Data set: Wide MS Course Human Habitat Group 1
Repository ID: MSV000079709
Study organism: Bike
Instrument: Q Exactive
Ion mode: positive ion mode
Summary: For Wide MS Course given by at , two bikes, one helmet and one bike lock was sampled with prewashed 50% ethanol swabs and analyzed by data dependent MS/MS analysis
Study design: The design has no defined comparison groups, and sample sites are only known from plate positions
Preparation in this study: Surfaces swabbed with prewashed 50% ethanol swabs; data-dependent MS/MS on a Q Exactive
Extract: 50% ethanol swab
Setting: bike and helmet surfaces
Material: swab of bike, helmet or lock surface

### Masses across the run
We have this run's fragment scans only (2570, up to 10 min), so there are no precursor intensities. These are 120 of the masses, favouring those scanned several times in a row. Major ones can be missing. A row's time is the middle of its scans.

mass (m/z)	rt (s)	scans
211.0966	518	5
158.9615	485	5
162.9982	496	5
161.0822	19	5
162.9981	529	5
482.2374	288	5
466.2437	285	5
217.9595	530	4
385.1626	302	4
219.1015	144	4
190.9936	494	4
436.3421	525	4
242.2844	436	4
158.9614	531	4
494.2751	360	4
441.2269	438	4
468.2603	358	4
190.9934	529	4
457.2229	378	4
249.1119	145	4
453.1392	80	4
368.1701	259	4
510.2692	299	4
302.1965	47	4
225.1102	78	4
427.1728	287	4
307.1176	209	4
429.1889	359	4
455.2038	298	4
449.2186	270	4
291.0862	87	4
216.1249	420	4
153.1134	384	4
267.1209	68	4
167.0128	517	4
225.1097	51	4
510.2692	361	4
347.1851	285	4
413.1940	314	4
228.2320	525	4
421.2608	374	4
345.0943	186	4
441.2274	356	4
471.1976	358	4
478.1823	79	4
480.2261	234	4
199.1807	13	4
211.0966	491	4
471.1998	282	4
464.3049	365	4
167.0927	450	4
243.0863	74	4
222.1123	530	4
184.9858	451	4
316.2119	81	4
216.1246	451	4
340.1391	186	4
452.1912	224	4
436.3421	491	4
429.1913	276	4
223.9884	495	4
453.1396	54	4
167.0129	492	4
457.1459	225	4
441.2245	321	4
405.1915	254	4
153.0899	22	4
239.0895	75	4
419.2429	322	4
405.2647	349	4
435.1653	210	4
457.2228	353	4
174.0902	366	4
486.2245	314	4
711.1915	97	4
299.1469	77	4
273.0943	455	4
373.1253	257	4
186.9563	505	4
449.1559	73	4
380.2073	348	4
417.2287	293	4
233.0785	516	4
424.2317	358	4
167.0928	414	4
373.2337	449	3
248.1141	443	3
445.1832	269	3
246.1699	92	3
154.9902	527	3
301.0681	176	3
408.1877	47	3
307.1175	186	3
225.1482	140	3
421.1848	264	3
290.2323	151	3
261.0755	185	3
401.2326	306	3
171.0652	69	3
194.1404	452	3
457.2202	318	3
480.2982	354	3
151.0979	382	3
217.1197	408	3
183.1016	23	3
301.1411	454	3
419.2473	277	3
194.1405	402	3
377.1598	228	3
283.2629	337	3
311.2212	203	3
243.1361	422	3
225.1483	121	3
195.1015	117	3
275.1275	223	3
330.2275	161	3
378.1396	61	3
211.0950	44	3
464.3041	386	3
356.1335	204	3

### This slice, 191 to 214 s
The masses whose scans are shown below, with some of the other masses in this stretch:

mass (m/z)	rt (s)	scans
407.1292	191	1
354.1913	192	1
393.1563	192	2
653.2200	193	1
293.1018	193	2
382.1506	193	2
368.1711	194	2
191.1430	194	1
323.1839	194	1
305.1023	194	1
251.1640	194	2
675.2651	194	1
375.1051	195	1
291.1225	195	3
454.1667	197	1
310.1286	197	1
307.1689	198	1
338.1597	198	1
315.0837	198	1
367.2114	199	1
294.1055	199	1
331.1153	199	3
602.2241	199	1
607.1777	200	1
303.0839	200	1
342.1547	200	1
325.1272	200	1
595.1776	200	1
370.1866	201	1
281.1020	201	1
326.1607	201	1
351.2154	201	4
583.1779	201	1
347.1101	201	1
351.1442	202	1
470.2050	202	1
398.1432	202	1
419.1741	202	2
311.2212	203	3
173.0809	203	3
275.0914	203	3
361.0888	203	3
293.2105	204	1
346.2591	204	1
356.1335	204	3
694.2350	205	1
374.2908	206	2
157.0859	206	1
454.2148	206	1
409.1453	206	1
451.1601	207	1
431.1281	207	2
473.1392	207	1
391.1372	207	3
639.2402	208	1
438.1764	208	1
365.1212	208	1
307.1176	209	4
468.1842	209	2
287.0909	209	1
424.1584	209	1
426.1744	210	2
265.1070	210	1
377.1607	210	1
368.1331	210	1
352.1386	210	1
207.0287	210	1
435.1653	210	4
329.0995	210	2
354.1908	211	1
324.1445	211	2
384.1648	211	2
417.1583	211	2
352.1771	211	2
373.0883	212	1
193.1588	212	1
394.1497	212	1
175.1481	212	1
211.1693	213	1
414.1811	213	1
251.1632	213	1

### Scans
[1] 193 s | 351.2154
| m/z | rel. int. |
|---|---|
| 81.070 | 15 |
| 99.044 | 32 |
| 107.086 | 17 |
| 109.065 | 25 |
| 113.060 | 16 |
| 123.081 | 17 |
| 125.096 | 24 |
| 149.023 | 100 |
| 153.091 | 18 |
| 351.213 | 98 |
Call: Candidate ion formulas, none certain: C20H31O5+ 0.89. Assuming C20H31O5+: peaks explained: 153.091 C9H13O2+, 113.060 C6H9O2+, 109.065 C7H9O+, 107.086 C8H11+, 99.044 C5H7O2+, 81.070 C6H9+. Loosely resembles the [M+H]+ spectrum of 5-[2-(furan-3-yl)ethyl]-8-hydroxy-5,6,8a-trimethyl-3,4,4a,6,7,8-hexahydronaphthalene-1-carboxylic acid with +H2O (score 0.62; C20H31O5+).

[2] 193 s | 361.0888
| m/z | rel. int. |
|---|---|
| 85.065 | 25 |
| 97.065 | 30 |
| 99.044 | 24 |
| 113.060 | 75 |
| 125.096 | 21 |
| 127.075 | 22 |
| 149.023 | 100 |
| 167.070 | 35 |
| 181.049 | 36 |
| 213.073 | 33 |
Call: Low-mass fragments fit 127.075 C7H11O2+, 113.060 C6H9O2+, 99.044 C5H7O2+, 97.065 C6H9O+, 85.065 C5H9O+. Candidate ion formulas, none certain: C16H18NaO8+ 0.22.

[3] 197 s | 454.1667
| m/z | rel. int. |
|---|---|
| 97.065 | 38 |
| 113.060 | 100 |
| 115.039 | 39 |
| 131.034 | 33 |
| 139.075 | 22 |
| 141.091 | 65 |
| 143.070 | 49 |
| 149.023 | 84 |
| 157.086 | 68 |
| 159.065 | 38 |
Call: Low-mass fragments fit 157.086 C8H13O3+, 143.070 C7H11O3+, 141.091 C8H13O2+, 115.039 C5H7O3+, 113.060 C6H9O2+, 97.065 C6H9O+.

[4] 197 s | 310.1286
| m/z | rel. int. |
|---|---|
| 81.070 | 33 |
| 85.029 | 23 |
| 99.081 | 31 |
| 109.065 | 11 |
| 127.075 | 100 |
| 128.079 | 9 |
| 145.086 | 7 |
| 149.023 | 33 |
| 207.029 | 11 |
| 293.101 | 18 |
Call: Ion C15H20NO6+, likely [M+NH4]+ of C15H16O6; structure open.
Fragment ions: m/z 81.070 C6H9+ | m/z 85.029 C4H5O2+ | m/z 99.081 C6H11O+ | m/z 109.065 C7H9O+ | m/z 127.075 C7H11O2+ (C8H9NO4 lost) | m/z 145.086 C7H13O3+ (C8H7NO3 lost) | m/z 207.029 C10H7O5+ (C5H13NO lost) | m/z 293.101 C15H17O6+ (NH3 lost)

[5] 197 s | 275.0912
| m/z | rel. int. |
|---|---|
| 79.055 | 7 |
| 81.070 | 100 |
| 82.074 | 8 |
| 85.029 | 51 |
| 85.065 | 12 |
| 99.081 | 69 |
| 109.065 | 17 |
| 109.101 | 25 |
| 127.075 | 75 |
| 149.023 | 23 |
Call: Tentative composition C15H15O5+.
Fragment ions: m/z 79.055 C6H7+ (C9H8O5 lost) | m/z 81.070 C6H9+ (C9H6O5 lost) | m/z 85.029 C4H5O2+ (C11H10O3 lost) | m/z 85.065 C5H9O+ (C10H6O4 lost) | m/z 109.065 C7H9O+ (C8H6O4 lost) | m/z 127.075 C7H11O2+ (C8H4O3 lost)

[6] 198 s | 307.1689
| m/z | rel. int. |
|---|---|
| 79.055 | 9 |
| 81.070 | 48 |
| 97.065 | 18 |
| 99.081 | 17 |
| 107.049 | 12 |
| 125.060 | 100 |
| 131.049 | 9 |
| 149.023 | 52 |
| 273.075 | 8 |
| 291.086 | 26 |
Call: Composition C21H23O2+; not identified further. This scan alone may not settle the call.
Fragment ions: m/z 79.055 C6H7+ | m/z 81.070 C6H9+ | m/z 97.065 C6H9O+ | m/z 99.081 C6H11O+ | m/z 107.049 C7H7O+ | m/z 125.060 C7H9O2+ (C14H14 lost) | m/z 131.049 C9H7O+ (C12H16O lost)

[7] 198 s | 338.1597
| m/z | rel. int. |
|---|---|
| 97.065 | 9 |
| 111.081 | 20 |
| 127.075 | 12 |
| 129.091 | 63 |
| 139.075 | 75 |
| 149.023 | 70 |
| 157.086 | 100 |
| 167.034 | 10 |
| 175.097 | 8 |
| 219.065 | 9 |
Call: Ion C17H24NO6+, likely [M+NH4]+ of C17H20O6; structure open.
Fragment ions: m/z 97.065 C6H9O+ | m/z 111.081 C7H11O+ | m/z 127.075 C7H11O2+ | m/z 129.091 C7H13O2+ | m/z 139.075 C8H11O2+ (C9H13NO4 lost) | m/z 157.086 C8H13O3+ (C9H11NO3 lost) | m/z 167.034 C8H7O4+ (C9H17NO2 lost) | m/z 175.097 C8H15O4+ (C9H9NO2 lost) | m/z 219.065 C12H11O4+ (C5H13NO2 lost)

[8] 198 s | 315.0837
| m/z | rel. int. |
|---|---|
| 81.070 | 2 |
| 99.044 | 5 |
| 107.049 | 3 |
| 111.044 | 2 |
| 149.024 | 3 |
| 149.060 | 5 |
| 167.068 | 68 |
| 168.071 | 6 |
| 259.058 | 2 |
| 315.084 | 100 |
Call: Comes out with scan 4, and together they fit one molecule, C15H16O6, as [M+NH4]+ there and [M+Na]+ here. The ion is then C15H16NaO6+.
Fragment ions: m/z 99.044 C5H7O2+ | m/z 107.049 C7H7O+ | m/z 149.060 C9H9O2+ (C6H7NaO4 lost) | m/z 167.068 C7H12NaO3+ (C8H4O3 lost) | m/z 315.084 precursor

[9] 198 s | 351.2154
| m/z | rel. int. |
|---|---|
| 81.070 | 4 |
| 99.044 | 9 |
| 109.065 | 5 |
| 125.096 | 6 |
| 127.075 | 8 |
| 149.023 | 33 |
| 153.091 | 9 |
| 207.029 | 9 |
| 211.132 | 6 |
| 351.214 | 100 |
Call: Candidate ion formulas, none certain: C20H31O5+ 0.84. Assuming C20H31O5+: assigned ions: 211.132 C12H19O3+, 153.091 C9H13O2+, 127.075 C7H11O2+, 109.065 C7H9O+, 99.044 C5H7O2+, 81.070 C6H9+.

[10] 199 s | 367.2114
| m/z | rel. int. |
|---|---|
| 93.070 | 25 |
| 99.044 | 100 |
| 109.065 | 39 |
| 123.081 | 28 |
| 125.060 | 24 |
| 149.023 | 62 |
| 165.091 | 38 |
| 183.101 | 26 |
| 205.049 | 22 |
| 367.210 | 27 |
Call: Composition C20H31O6+; not identified further. This scan alone may not settle the call.
Fragment ions: m/z 93.070 C7H9+ | m/z 99.044 C5H7O2+ | m/z 109.065 C7H9O+ | m/z 125.060 C7H9O2+ | m/z 165.091 C10H13O2+ | m/z 183.101 C10H15O3+ (C10H16O3 lost) | m/z 367.210 precursor

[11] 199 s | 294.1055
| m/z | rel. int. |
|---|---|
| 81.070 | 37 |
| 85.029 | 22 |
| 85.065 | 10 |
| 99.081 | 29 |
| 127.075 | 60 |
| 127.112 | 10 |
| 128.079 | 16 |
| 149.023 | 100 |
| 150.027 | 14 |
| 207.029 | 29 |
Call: Ion C15H17O6+, likely [M+H]+ of C15H16O6; structure open. The selected precursor is its M+1 isotope peak.

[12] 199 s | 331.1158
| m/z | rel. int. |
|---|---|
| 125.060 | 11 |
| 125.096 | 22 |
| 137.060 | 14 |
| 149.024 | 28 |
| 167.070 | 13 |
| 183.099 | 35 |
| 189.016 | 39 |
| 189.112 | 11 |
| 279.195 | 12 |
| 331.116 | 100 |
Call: Ion C16H20NaO6+, likely [M+Na]+ of C16H20O6; structure open. This scan alone may not settle the call.
Fragment ions: m/z 125.060 C7H9O2+ | m/z 137.060 C8H9O2+ (C8H11NaO4 lost) | m/z 167.070 C9H11O3+ (C7H9NaO3 lost) | m/z 183.099 C8H16NaO3+ (C8H4O3 lost) | m/z 189.016 C8H6NaO4+ (C8H14O2 lost) | m/z 189.112 C9H17O4+ (C7H3NaO2 lost) | m/z 331.116 precursor
Ranked candidates for C16H20O6 [M+Na]+: 4% CCCC(O)C(CC)C1(O)OC(=O)c2ccc(cc2)C(=O)O1 | 4% CC(C)C(O)C(C)(C)C1(O)OC(=O)c2ccccc2C(=O)O1 | 3% Mono-(2-ethyl-5-carboxypentyl) phthalate, CCC(CCCC(=O)O)COC(=O)c1ccccc1C(=O)O | 89% other

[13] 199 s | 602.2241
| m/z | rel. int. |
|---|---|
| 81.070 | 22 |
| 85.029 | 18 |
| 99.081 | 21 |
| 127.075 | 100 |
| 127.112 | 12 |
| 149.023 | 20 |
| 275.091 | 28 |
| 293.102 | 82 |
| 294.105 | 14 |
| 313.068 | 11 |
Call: Comes out with scan 4, and the two masses fit one molecule, C15H16O6, as [M+NH4]+ there and [2M+NH4]+ here. The ion is then C30H36NO12+.
Fragment ions: m/z 81.070 C6H9+ | m/z 85.029 C4H5O2+ | m/z 99.081 C6H11O+ | m/z 127.075 C7H11O2+ | m/z 127.112 C8H15O+ | m/z 275.091 C15H15O5+ | m/z 293.102 C15H17O6+

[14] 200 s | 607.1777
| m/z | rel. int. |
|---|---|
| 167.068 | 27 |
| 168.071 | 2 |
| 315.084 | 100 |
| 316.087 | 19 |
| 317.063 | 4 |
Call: Appears at about the same time as scan 4, and together they fit one molecule, C15H16O6, as [M+NH4]+ there and [2M+Na]+ here. The ion is then C30H32NaO12+.
Fragment ions: m/z 167.068 C7H12NaO3+ | m/z 315.084 C15H16NaO6+

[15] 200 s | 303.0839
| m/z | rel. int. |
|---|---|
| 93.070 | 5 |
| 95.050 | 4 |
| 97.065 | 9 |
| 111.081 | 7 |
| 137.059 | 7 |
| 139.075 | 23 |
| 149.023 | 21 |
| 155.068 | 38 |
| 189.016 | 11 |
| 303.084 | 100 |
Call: Ion C14H16NaO6+, likely [M+Na]+ of C14H16O6; structure open.
Fragment ions: m/z 93.070 C7H9+ | m/z 95.050 C6H7O+ | m/z 97.065 C6H9O+ | m/z 111.081 C7H11O+ (C7H5NaO5 lost) | m/z 137.059 C8H9O2+ (C6H7NaO4 lost) | m/z 139.075 C8H11O2+ (C6H5NaO4 lost) | m/z 155.068 C6H12NaO3+ (C8H4O3 lost) | m/z 189.016 C8H6NaO4+ (C6H10O2 lost) | m/z 303.084 precursor

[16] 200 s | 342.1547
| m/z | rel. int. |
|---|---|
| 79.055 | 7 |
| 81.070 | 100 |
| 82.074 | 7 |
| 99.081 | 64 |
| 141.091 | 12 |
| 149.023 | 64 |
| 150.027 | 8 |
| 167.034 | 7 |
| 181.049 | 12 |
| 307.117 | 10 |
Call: Ion C16H24NO7+, likely [M+NH4]+ of C16H20O7; structure open.
Fragment ions: m/z 79.055 C6H7+ | m/z 81.070 C6H9+ | m/z 99.081 C6H11O+ | m/z 141.091 C8H13O2+ | m/z 167.034 C8H7O4+ (C8H17NO3 lost) | m/z 181.049 C9H9O4+ (C7H15NO3 lost) | m/z 307.117 C16H19O6+ (H2O + NH3 lost)

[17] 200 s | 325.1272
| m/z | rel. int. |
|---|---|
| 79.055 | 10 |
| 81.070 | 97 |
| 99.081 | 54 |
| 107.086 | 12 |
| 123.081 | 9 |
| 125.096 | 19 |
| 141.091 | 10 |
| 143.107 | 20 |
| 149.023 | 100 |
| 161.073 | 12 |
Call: Elutes with scan 16, and together they fit one molecule, C16H20O7, as [M+NH4]+ there and [M+H]+ here. So this ion is probably C16H21O7+.
Fragment ions: m/z 79.055 C6H7+ | m/z 81.070 C6H9+ | m/z 99.081 C6H11O+ | m/z 107.086 C8H11+ | m/z 141.091 C8H13O2+ (C8H8O5 lost) | m/z 143.107 C8H15O2+ (C8H6O5 lost)
Ranked candidates for C16H20O7 [M+H]+: 37% 2-(5-carboxy-2-ethyl-4-hydroxypentoxy)carbonylbenzoic acid, CCC(COC(=O)c1ccccc1C(=O)O)CC(O)CC(=O)O | 7% 2-[2-(carboxymethyl)-5-hydroxyhexoxy]carbonylbenzoic acid, CC(O)CCC(COC(=O)c1ccccc1C(=O)O)CC(=O)O | 56% other

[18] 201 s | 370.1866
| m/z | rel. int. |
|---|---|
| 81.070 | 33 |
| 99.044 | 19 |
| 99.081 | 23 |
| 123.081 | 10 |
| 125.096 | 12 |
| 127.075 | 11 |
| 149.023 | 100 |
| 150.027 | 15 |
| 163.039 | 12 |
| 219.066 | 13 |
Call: Tentative composition C18H28NO7+. This scan alone may not settle the call.
Fragment ions: m/z 81.070 C6H9+ | m/z 99.044 C5H7O2+ | m/z 99.081 C6H11O+ | m/z 127.075 C7H11O2+ | m/z 163.039 C9H7O3+

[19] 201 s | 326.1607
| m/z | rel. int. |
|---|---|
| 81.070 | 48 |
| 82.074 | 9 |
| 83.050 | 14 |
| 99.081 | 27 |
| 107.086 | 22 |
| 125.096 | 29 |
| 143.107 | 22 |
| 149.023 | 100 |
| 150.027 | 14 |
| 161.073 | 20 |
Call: Comes out with scan 12, and the two masses fit one molecule, C16H20O6, as [M+Na]+ there and [M+NH4]+ here. The ion is then C16H24NO6+.
Fragment ions: m/z 81.070 C6H9+ | m/z 83.050 C5H7O+ | m/z 99.081 C6H11O+ | m/z 107.086 C8H11+ | m/z 143.107 C8H15O2+ (C8H9NO4 lost)

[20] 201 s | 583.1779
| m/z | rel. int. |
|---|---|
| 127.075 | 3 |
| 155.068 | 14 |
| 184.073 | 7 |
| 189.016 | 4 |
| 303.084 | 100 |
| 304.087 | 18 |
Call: Composition C28H32NaO12+; not identified further. Likely class: Benzene and substituted derivatives.
Fragment ions: m/z 155.068 C6H12NaO3+ | m/z 189.016 C8H6NaO4+ | m/z 303.084 C14H16NaO6+

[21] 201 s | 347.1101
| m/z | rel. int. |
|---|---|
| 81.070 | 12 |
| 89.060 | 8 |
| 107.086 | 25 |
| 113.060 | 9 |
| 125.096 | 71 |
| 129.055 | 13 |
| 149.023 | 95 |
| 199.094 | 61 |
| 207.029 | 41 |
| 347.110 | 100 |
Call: Appears at about the same time as scan 16, and the two masses fit one molecule, C16H20O7, as [M+NH4]+ there and [M+Na]+ here. The ion is then C16H20NaO7+.
Fragment ions: m/z 81.070 C6H9+ | m/z 89.060 C4H9O2+ | m/z 107.086 C8H11+ | m/z 113.060 C6H9O2+ | m/z 129.055 C6H9O3+ | m/z 199.094 C8H16NaO4+ (C8H4O3 lost) | m/z 207.029 C10H7O5+ (C6H13NaO2 lost) | m/z 347.110 precursor
Ranked candidates for C16H20O7 [M+Na]+: 20% 2-(5-carboxy-2-ethyl-4-hydroxypentoxy)carbonylbenzoic acid, CCC(COC(=O)c1ccccc1C(=O)O)CC(O)CC(=O)O | 80% other

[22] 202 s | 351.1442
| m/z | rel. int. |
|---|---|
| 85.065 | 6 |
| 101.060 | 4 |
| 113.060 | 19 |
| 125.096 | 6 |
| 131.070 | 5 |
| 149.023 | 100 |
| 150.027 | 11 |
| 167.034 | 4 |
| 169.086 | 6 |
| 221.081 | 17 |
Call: Tentative composition C18H23O7+.
Fragment ions: m/z 85.065 C5H9O+ | m/z 101.060 C5H9O2+ | m/z 113.060 C6H9O2+ | m/z 131.070 C6H11O3+ | m/z 167.034 C8H7O4+ (C10H16O3 lost) | m/z 169.086 C9H13O3+ (C9H10O4 lost) | m/z 221.081 C12H13O4+ (C6H10O3 lost)

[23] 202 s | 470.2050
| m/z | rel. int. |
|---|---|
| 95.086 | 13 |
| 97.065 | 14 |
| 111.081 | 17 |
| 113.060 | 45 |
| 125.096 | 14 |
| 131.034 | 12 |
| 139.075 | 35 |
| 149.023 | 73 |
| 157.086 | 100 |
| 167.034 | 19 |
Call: Low-mass fragments fit 157.086 C8H13O3+, 113.060 C6H9O2+, 111.081 C7H11O+, 97.065 C6H9O+, 95.086 C7H11+. Candidate ion formulas, none certain: C19H36NO10S+ 0.32; C26H29N3NaO4+ 0.10.

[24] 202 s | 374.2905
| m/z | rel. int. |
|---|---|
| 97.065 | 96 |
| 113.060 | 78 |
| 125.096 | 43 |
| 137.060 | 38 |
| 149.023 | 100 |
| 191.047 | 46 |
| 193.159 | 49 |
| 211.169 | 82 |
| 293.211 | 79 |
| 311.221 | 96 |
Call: Tentative composition C20H40NO5+. This ion alone may not settle the call.
Fragment ions: m/z 97.065 C6H9O+ | m/z 113.060 C6H9O2+ | m/z 137.060 C8H9O2+ | m/z 193.159 C13H21O+ | m/z 211.169 C13H23O2+ (C7H17NO3 lost) | m/z 293.211 C18H29O3+ | m/z 311.221 C18H31O4+

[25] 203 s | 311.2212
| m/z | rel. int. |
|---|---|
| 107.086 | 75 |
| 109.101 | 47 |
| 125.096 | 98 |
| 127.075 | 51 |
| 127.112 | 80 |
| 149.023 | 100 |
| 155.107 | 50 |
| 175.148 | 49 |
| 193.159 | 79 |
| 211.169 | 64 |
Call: Composition C18H31O4+; not identified further.
Fragment ions: m/z 107.086 C8H11+ | m/z 109.101 C8H13+ | m/z 127.075 C7H11O2+ (C11H20O2 lost) | m/z 127.112 C8H15O+ (C10H16O3 lost) | m/z 155.107 C9H15O2+ (C9H16O2 lost) | m/z 175.148 C13H19+ (C5H12O4 lost) | m/z 193.159 C13H21O+ (C5H10O3 lost) | m/z 211.169 C13H23O2+ (C5H8O2 lost)

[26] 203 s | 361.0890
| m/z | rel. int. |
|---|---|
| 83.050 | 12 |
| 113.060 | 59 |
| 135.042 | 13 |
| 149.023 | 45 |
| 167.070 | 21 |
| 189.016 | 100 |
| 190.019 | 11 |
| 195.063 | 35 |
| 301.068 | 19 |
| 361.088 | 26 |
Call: Tentative composition C16H18NaO8+.
Fragment ions: m/z 83.050 C5H7O+ | m/z 113.060 C6H9O2+ | m/z 135.042 C6H8NaO2+ | m/z 167.070 C9H11O3+ (C7H7NaO5 lost) | m/z 189.016 C8H6NaO4+ (C8H12O4 lost) | m/z 195.063 C8H12NaO4+ (C8H6O4 lost) | m/z 301.068 C14H14NaO6+ (C2H4O2 lost) | m/z 361.088 precursor

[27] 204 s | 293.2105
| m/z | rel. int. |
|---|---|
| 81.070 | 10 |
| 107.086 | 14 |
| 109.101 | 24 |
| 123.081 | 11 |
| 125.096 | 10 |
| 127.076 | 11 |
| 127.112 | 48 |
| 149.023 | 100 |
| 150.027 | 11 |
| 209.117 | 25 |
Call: Composition C18H29O3+; not identified further.
Fragment ions: m/z 81.070 C6H9+ | m/z 107.086 C8H11+ (C10H18O3 lost) | m/z 109.101 C8H13+ (C10H16O3 lost) | m/z 127.076 C7H11O2+ (C11H18O lost) | m/z 127.112 C8H15O+ (C10H14O2 lost) | m/z 209.117 C12H17O3+ (C6H12 lost)

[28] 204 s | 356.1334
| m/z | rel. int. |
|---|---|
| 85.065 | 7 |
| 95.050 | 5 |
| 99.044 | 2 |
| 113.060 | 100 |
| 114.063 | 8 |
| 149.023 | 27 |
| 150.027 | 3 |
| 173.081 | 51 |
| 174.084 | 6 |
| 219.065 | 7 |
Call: Ion C16H22NO8+, likely [M+NH4]+ of C16H18O8; structure open. Likely class: Carboxylic acids and derivatives.
Fragment ions: m/z 85.065 C5H9O+ | m/z 95.050 C6H7O+ | m/z 113.060 C6H9O2+ | m/z 173.081 C8H13O4+ (C8H9NO4 lost) | m/z 219.065 C12H11O4+ (C4H11NO4 lost)

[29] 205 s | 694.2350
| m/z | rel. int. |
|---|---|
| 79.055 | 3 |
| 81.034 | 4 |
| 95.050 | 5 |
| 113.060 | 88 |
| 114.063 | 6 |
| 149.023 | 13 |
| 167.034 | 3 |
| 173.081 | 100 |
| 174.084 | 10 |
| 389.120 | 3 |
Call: Tentative composition C32H40NO16+.
Fragment ions: m/z 81.034 C5H5O+ | m/z 95.050 C6H7O+ | m/z 113.060 C6H9O2+ | m/z 173.081 C8H13O4+

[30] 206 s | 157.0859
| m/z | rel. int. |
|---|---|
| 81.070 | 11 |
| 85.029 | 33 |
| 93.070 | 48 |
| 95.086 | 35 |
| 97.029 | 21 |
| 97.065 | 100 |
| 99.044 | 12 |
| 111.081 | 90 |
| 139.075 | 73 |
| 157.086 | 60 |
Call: Composition C8H13O3+; not identified further.
Fragment ions: m/z 81.070 C6H9+ (C2H4O3 lost) | m/z 85.029 C4H5O2+ (C4H8O lost) | m/z 93.070 C7H9+ (CH2O2 + H2O lost) | m/z 95.086 C7H11+ (CH2O3 lost) | m/z 97.029 C5H5O2+ (C3H8O lost) | m/z 97.065 C6H9O+ (C2H4O2 lost) | m/z 99.044 C5H7O2+ (C3H6O lost) | m/z 111.081 C7H11O+ (CH2O2 lost) | m/z 139.075 C8H11O2+ (H2O lost) | m/z 157.086 precursor

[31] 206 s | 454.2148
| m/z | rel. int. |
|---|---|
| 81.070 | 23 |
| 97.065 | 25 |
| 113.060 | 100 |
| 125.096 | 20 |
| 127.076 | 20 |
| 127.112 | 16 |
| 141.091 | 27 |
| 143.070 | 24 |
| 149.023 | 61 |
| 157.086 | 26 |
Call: Low-mass fragments fit 157.086 C8H13O3+, 143.070 C7H11O3+, 141.091 C8H13O2+, 127.112 C8H15O+, 127.076 C7H11O2+, 113.060 C6H9O2+, 97.065 C6H9O+, 81.070 C6H9+.

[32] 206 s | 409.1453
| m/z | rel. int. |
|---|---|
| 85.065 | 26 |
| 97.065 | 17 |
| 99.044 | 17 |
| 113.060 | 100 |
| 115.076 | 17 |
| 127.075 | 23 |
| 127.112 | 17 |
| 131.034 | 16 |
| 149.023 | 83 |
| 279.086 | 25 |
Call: Candidate ion formulas, none certain: C15H25N2O11+ 0.77. If right, neutral C15H24N2O11, [M+H]+. Assuming C15H25N2O11+: assigned ions: 279.086 C14H15O6+, 131.034 C5H7O4+, 127.112 C8H15O+, 127.075 C7H11O2+, 115.076 C6H11O2+, 113.060 C6H9O2+, 99.044 C5H7O2+, 97.065 C6H9O+, 85.065 C5H9O+.

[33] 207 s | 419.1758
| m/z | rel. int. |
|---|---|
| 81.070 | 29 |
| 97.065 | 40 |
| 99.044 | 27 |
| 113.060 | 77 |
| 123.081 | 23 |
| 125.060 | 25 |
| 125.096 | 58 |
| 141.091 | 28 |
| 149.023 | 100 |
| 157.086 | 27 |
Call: Low-mass fragments fit 157.086 C8H13O3+, 141.091 C8H13O2+, 125.060 C7H9O2+, 113.060 C6H9O2+, 99.044 C5H7O2+, 97.065 C6H9O+, 81.070 C6H9+.

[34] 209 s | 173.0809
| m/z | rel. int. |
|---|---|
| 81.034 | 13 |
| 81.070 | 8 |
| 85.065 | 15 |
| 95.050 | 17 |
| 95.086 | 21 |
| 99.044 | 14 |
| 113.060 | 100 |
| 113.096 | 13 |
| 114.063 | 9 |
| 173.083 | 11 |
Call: Tentative composition C8H13O4+. May be an in-source fragment.
Fragment ions: m/z 81.034 C5H5O+ (C3H8O3 lost) | m/z 81.070 C6H9+ (C2H4O4 lost) | m/z 85.065 C5H9O+ (C3H4O3 lost) | m/z 95.050 C6H7O+ (C2H6O3 lost) | m/z 95.086 C7H11+ (CH2O4 lost) | m/z 99.044 C5H7O2+ (C3H6O2 lost) | m/z 113.060 C6H9O2+ (C2H4O2 lost)

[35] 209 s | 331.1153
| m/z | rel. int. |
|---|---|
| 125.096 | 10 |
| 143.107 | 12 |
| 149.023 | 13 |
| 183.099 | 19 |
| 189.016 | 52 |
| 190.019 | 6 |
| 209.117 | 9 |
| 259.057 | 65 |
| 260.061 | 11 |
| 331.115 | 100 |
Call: Ion C16H20NaO6+, likely [M+Na]+ of C16H20O6; structure open.
Fragment ions: m/z 143.107 C8H15O2+ (C8H5NaO4 lost) | m/z 183.099 C8H16NaO3+ (C8H4O3 lost) | m/z 189.016 C8H6NaO4+ (C8H14O2 lost) | m/z 209.117 C12H17O3+ (C4H3NaO3 lost) | m/z 259.057 C12H12NaO5+ (C4H8O lost) | m/z 331.115 precursor
Ranked candidates for C16H20O6 [M+Na]+: 5% CCCC(O)C(CC)C1(O)OC(=O)c2ccc(cc2)C(=O)O1 | 4% CC(C)C(O)C(C)(C)C1(O)OC(=O)c2ccccc2C(=O)O1 | 4% Mono-(2-ethyl-5-carboxypentyl) phthalate, CCC(CCCC(=O)O)COC(=O)c1ccccc1C(=O)O | 87% other

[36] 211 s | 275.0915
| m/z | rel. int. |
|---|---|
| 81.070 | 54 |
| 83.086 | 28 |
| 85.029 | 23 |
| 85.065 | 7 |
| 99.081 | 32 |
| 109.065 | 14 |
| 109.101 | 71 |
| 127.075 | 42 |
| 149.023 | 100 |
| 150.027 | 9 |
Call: Tentative composition C15H15O5+.
Fragment ions: m/z 81.070 C6H9+ (C9H6O5 lost) | m/z 85.029 C4H5O2+ (C11H10O3 lost) | m/z 85.065 C5H9O+ (C10H6O4 lost) | m/z 109.065 C7H9O+ (C8H6O4 lost) | m/z 127.075 C7H11O2+ (C8H4O3 lost)

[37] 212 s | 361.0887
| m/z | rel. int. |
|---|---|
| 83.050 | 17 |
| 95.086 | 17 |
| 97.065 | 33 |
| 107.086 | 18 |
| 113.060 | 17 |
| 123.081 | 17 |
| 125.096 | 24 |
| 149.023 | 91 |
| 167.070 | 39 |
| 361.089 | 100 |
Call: Appears at about the same time as scan 28, and together they fit one molecule, C16H18O8, as [M+NH4]+ there and [M+Na]+ here. Without that clue: Candidate ion formulas, none certain: C22H17O3S+ 0.73; C16H18NaO8+ 0.11; C13H17N2O10+ 0.11. Assuming C22H17O3S+: assigned ions: 113.060 C6H9O2+, 97.065 C6H9O+, 83.050 C5H7O+.

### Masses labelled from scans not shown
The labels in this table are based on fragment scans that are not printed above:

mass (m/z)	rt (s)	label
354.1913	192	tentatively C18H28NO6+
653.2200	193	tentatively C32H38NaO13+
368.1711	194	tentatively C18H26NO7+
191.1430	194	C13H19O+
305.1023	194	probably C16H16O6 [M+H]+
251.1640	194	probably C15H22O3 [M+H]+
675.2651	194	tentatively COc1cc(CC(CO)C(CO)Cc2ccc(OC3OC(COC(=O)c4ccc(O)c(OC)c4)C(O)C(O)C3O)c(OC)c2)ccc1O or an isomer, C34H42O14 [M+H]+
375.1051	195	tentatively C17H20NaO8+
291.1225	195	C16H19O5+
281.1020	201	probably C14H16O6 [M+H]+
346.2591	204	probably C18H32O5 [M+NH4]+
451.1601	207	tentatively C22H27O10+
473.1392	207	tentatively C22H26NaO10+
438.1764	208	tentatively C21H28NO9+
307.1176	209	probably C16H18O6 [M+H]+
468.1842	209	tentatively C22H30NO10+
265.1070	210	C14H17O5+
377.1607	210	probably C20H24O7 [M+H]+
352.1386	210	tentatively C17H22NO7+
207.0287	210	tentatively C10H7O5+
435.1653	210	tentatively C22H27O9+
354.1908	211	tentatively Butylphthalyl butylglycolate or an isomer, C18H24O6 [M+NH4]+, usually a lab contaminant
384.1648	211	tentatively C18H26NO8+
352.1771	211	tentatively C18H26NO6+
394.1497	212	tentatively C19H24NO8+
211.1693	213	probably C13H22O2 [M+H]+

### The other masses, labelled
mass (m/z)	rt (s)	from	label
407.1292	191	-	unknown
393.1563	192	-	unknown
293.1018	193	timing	probably [M+H]+ of the molecule that gives 310.1286 (C15H16O6)
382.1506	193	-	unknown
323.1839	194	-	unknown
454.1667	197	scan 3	unknown
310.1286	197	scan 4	probably C15H16O6 [M+NH4]+
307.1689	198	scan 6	probably C21H23O2+
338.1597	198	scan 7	probably C17H20O6 [M+NH4]+
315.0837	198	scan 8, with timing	probably [M+Na]+ of the molecule that gives 310.1286 (C15H16O6)
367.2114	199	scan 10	probably C20H31O6+
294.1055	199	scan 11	perhaps an isotope peak of C15H17O6+
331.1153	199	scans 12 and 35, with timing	probably [M+Na]+ of the molecule that gives 326.1607 (C16H20O6)
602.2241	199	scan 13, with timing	probably [2M+NH4]+ of the molecule that gives 310.1286 (C15H16O6)
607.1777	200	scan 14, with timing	probably [2M+Na]+ of the molecule that gives 310.1286 (C15H16O6)
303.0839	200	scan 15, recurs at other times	probably C14H16O6 [M+Na]+ (perhaps background, or a peak's tail)
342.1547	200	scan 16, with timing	probably [M+NH4]+ of the molecule that gives 325.1272 (C16H20O7)
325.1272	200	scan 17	probably C16H20O7 [M+H]+
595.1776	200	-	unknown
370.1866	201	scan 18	tentatively C18H28NO7+
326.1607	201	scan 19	probably C16H20O6 [M+NH4]+
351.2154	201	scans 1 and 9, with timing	probably [M+Na]+ of the molecule that gives 346.2591 (C18H32O5)
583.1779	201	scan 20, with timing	probably [2M+Na]+ of the molecule that gives 281.1020 (C14H16O6)
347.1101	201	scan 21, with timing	probably [M+Na]+ of the molecule that gives 325.1272 (C16H20O7)
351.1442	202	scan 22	tentatively C18H23O7+
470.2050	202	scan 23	unknown
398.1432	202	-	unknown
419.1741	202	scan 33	unknown
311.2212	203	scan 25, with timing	probably [M+H-H2O]+ of the molecule that gives 346.2591 (C18H32O5)
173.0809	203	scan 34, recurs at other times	tentatively C8H13O4+ (perhaps background, or a peak's tail)
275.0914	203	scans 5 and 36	tentatively C15H15O5+
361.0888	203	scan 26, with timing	probably [M+Na]+ of the molecule that gives 356.1335 (C16H18O8)
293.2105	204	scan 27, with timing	probably [M+H-2H2O]+ of the molecule that gives 346.2591 (C18H32O5)
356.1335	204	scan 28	probably C16H18O8 [M+NH4]+
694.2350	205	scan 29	tentatively C32H40NO16+
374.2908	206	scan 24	tentatively C20H40NO5+
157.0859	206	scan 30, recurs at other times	C8H13O3+ (perhaps background, or a peak's tail)
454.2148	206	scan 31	unknown
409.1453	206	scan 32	unknown
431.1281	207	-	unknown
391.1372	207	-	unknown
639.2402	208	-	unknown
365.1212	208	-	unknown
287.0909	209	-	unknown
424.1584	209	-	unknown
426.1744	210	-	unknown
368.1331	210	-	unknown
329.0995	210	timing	probably [M+Na]+ of the molecule that gives 307.1176 (C16H18O6)
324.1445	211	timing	probably [M+NH4]+ of the molecule that gives 307.1176 (C16H18O6)
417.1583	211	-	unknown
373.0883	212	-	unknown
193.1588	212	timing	probably [M+H-H2O]+ of the molecule that gives 211.1693 (C13H22O2)
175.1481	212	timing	probably [M+H-2H2O]+ of the molecule that gives 211.1693 (C13H22O2)
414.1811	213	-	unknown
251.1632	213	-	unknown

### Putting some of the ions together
- At 197 s, 5 masses probably come from one molecule, C15H16O6: 310.1286 [M+NH4]+, 293.1018 [M+H]+, 315.0837 [M+Na]+, 607.1777 [2M+Na]+ and 602.2241 [2M+NH4]+.
- At 200 s, 3 masses probably come from one molecule, C16H20O7: 325.1272 [M+H]+, 347.1101 [M+Na]+ and 342.1547 [M+NH4]+.
- At 201 s, 2 masses probably come from one molecule, C14H16O6: 281.1020 [M+H]+ and 583.1779 [2M+Na]+.
- At 201 s, 2 masses probably come from one molecule, C16H20O6: 326.1607 [M+NH4]+ and 331.1153 [M+Na]+.
- At 204 s, 4 masses probably come from one molecule, C18H32O5: 346.2591 [M+NH4]+, 351.2154 [M+Na]+, 311.2212 [M+H-H2O]+ and 293.2105 [M+H-2H2O]+.
- At 204 s, 2 masses probably come from one molecule, C16H18O8: 356.1335 [M+NH4]+ and 361.0888 [M+Na]+.
- At 209 s, 3 masses probably come from one molecule, C16H18O6: 307.1176 [M+H]+, 329.0995 [M+Na]+ and 324.1445 [M+NH4]+.
- At 213 s, 3 masses probably come from one molecule, C13H22O2: 211.1693 [M+H]+, 193.1588 [M+H-H2O]+ and 175.1481 [M+H-2H2O]+.